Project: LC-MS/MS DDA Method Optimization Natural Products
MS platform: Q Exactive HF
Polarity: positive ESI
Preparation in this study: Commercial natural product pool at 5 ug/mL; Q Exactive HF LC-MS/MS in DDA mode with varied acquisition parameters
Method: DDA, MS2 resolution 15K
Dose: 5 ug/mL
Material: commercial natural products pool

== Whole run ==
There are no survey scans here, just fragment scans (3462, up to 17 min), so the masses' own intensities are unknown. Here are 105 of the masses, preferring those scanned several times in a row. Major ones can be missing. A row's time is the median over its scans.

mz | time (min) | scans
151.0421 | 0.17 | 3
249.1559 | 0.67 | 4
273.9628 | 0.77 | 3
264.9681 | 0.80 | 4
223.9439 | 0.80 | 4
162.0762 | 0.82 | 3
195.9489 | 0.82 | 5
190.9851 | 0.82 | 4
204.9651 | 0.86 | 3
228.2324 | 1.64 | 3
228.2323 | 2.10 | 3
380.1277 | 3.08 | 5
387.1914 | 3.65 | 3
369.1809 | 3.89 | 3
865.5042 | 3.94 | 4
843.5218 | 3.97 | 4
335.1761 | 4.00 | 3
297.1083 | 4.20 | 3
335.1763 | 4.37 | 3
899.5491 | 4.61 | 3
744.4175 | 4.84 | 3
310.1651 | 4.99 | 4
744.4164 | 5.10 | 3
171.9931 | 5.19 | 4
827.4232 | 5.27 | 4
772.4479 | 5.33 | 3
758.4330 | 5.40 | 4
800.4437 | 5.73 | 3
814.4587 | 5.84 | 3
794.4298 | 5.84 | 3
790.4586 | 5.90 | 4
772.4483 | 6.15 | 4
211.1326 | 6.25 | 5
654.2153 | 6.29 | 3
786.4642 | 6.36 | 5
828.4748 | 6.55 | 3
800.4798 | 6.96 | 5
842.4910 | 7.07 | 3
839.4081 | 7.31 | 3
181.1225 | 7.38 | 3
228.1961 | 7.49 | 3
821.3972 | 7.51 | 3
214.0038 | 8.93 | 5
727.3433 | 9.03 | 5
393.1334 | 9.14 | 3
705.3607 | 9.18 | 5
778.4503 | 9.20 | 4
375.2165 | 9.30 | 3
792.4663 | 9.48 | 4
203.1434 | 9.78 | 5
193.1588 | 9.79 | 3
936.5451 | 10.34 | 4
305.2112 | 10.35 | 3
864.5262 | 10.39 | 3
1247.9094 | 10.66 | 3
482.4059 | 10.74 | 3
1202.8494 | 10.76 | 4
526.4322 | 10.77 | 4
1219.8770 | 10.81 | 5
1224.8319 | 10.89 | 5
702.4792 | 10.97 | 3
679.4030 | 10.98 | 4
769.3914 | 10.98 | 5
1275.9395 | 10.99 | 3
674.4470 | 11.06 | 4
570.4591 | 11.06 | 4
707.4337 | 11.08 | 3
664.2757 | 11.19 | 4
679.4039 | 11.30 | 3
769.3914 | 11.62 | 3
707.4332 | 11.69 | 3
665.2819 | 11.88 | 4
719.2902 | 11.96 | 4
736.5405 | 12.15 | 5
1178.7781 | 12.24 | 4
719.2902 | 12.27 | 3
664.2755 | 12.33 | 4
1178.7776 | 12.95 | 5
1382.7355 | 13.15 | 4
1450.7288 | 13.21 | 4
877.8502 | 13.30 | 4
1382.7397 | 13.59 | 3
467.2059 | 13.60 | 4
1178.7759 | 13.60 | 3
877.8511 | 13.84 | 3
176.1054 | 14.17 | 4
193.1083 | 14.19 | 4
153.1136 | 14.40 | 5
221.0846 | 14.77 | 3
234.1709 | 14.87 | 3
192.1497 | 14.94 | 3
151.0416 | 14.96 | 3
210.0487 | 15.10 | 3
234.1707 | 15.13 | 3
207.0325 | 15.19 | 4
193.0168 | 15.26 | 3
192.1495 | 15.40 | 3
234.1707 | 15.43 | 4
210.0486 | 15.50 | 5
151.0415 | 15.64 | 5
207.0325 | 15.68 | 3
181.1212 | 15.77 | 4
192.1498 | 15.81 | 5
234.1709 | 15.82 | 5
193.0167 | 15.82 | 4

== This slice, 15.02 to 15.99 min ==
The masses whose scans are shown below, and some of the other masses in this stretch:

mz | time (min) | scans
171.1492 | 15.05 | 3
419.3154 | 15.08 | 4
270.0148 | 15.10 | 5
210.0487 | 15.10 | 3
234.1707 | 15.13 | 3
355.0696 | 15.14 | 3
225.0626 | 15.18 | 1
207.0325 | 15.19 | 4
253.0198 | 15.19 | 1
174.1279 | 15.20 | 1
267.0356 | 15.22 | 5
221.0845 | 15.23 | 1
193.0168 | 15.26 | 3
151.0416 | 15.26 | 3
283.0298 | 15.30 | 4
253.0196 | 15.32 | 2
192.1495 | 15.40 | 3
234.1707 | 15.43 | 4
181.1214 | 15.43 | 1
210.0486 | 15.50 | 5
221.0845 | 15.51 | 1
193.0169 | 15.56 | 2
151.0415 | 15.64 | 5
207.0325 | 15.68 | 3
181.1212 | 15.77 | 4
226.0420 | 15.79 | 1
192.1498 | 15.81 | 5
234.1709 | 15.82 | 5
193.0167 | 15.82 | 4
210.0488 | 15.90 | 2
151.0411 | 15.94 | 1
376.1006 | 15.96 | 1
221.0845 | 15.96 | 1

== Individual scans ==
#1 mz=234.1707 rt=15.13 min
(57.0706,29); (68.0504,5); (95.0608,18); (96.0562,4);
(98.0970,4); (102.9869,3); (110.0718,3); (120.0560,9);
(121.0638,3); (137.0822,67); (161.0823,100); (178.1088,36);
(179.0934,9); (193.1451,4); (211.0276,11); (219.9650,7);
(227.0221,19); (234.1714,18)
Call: C12H20N5+; most likely C12H19N5 as [M+H]+. No structure assigned.
Peaks:
  57.0706 C4H9+
  68.0504 C4H6N+
  95.0608 C5H7N2+
  96.0562 C4H6N3+
  98.0970 C6H12N+
  120.0560 C6H6N3+
  137.0822 C6H9N4+
  161.0823 C8H9N4+
  178.1088 C8H12N5+
  193.1451 C10H17N4+
  234.1714 C12H20N5+ (precursor)

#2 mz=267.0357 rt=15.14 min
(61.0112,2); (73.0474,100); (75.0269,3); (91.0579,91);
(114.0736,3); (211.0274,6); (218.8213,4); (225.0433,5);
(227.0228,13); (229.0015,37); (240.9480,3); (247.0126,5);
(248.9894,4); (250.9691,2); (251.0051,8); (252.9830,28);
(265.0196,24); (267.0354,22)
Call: Reads as metal adduct ion. This scan alone may not settle the call.

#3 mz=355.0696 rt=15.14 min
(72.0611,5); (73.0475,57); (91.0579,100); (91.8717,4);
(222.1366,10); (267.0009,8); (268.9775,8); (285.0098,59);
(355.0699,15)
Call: Reads as siloxane background ion.

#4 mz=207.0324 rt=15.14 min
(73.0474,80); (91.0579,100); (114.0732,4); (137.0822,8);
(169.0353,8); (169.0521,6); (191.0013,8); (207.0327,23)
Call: Reads as metal adduct ion.

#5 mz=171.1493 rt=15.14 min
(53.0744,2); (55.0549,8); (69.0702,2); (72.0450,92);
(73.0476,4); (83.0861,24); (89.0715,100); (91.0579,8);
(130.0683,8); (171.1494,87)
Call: C9H19N2O+; most likely C9H18N2O as [M+H]+. No structure assigned.
Ranked candidates for C9H18N2O [M+H]+:
  0.15 3-Cyclohexyl-1,1-dimethylurea, CN(C)C(=O)NC1CCCCC1
  0.85 none of these
Peaks:
  55.0549 C4H7+
  72.0450 C3H6NO+
  83.0861 C6H11+
  89.0715 C3H9N2O+
  171.1494 C9H19N2O+ (precursor)

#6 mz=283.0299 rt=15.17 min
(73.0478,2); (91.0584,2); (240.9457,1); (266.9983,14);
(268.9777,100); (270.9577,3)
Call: Reads as inorganic or metal-containing ion.

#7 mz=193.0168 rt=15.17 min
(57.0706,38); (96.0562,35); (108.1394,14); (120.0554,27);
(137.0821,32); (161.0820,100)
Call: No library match. No formula scored well. Low-mass fragments fit 57.0706 C4H9+.

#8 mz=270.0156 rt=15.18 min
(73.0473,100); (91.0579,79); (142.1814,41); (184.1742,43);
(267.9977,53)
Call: Reads as siloxane background ion. This scan alone may not settle the call.

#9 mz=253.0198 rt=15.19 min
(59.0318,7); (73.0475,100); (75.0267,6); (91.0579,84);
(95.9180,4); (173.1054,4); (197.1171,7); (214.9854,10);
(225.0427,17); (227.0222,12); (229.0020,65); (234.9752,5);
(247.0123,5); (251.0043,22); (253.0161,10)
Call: Probably not a sample metabolite as such: iron adduct ion, FeC7H17O4S+.

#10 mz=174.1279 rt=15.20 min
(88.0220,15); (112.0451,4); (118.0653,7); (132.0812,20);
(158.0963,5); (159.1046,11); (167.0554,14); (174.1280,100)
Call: [M+H]+ of C12H15N, probably 2,2,4-Trimethyl-1,2-dihydroquinoline, CC1=CC(C)(C)Nc2ccccc21.
Ranked candidates for C12H15N [M+H]+:
  0.74 2,2,4-Trimethyl-1,2-dihydroquinoline, CC1=CC(C)(C)Nc2ccccc21
  0.26 none of these
Peaks:
  118.0653 C8H8N+
  132.0812 C9H10N+
  158.0963 C11H12N+
  159.1046 C11H13N+•
  174.1280 C12H16N+ (precursor)

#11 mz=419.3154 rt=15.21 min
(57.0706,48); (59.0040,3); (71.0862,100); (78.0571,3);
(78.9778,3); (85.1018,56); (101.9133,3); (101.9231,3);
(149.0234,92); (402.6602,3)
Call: C26H43O4+; most likely C26H42O4 as [M+H]+. No structure assigned. Class: Benzene and substituted derivatives.
Peaks:
  57.0706 C4H9+
  71.0862 C5H11+
  85.1018 C6H13+
  149.0234 C8H5O3+

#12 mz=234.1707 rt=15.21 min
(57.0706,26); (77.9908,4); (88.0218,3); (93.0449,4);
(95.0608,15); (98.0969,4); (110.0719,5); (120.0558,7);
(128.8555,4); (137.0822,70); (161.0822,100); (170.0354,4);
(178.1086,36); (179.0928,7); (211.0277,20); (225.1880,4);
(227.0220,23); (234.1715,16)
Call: C12H20N5+; most likely C12H19N5 as [M+H]+. No structure assigned.
Peaks:
  57.0706 C4H9+
  95.0608 C5H7N2+
  110.0719 C5H8N3+
  120.0558 C6H6N3+
  137.0822 C6H9N4+
  161.0822 C8H9N4+
  178.1086 C8H12N5+
  234.1715 C12H20N5+ (precursor)

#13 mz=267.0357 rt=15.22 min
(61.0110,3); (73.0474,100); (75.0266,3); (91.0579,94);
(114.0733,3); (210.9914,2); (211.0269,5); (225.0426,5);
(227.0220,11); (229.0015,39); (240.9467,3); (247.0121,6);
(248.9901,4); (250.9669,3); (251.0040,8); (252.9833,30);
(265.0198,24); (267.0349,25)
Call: Reads as metal adduct ion. This scan alone may not settle the call.

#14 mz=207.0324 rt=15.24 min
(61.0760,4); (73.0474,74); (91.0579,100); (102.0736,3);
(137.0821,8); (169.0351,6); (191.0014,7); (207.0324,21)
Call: Reads as metal adduct ion.

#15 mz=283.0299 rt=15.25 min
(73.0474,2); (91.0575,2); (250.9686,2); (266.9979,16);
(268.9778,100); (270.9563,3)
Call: Reads as inorganic or metal-containing ion.

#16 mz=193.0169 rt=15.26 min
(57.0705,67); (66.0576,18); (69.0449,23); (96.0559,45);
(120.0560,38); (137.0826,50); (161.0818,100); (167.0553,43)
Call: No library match. No formula scored well. Low-mass fragments fit 57.0705 C4H9+.

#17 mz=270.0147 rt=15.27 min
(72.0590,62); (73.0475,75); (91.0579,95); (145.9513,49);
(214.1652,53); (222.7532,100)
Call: Reads as siloxane background ion. This scan alone may not settle the call.

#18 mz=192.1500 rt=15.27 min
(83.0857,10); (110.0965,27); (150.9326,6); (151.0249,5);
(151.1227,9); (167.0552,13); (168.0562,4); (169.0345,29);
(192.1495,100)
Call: Best ion formula, uncertain: C11H18N3+.

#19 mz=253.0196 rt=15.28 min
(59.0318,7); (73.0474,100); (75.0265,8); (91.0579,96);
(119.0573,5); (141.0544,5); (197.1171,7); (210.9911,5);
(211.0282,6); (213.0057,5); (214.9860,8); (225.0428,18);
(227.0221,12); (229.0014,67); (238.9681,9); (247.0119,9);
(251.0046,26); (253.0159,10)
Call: Probably not a sample metabolite as such: iron adduct ion, FeC7H17O4S+.

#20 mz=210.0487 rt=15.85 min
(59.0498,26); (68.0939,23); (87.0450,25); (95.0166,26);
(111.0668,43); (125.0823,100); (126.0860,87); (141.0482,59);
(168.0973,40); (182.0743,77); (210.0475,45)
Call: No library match. No formula scored well. Low-mass fragments fit 59.0498 C3H7O+.

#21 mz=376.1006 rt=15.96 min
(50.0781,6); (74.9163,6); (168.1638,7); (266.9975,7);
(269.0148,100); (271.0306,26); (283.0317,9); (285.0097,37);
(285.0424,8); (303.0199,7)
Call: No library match. Tentative formulas, best first: C19H19FNO4S+, score 0.14.

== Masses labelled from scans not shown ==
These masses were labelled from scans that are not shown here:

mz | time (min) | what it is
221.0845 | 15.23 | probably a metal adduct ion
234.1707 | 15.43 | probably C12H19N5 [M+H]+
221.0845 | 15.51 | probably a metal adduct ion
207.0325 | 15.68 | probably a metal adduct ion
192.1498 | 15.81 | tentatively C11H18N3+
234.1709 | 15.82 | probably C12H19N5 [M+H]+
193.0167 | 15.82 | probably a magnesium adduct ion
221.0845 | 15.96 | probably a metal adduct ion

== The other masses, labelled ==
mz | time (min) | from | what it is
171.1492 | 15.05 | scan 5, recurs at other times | probably C9H18N2O [M+H]+ (perhaps background, or a peak's tail)
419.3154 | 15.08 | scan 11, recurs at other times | probably C26H42O4 [M+H]+ (perhaps background, or a peak's tail)
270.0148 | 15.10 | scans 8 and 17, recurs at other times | probably a siloxane background ion (perhaps background, or a peak's tail)
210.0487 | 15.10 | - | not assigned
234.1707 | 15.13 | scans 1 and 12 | probably C12H19N5 [M+H]+
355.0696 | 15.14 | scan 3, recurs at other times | probably a siloxane background ion (perhaps background, or a peak's tail)
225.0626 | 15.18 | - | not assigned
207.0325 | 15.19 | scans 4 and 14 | probably a metal adduct ion
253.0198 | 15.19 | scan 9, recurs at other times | probably an iron adduct ion (perhaps background, or a peak's tail)
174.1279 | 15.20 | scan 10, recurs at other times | likely 2,2,4-Trimethyl-1,2-dihydroquinoline, C12H15N [M+H]+, usually a lab contaminant (perhaps background, or a peak's tail)
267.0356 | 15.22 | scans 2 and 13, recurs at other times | probably a metal adduct ion (perhaps background, or a peak's tail)
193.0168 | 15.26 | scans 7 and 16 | not assigned
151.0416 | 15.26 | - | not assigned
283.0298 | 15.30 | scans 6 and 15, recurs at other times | probably an inorganic or metal-containing ion (perhaps background, or a peak's tail)
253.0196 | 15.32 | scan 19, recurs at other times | probably an iron adduct ion (perhaps background, or a peak's tail)
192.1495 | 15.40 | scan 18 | tentatively C11H18N3+
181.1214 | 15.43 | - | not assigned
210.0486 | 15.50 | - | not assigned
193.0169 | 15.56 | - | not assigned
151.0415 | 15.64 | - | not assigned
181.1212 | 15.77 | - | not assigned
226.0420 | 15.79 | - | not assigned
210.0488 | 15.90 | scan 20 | not assigned
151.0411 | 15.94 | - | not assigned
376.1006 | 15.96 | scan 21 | not assigned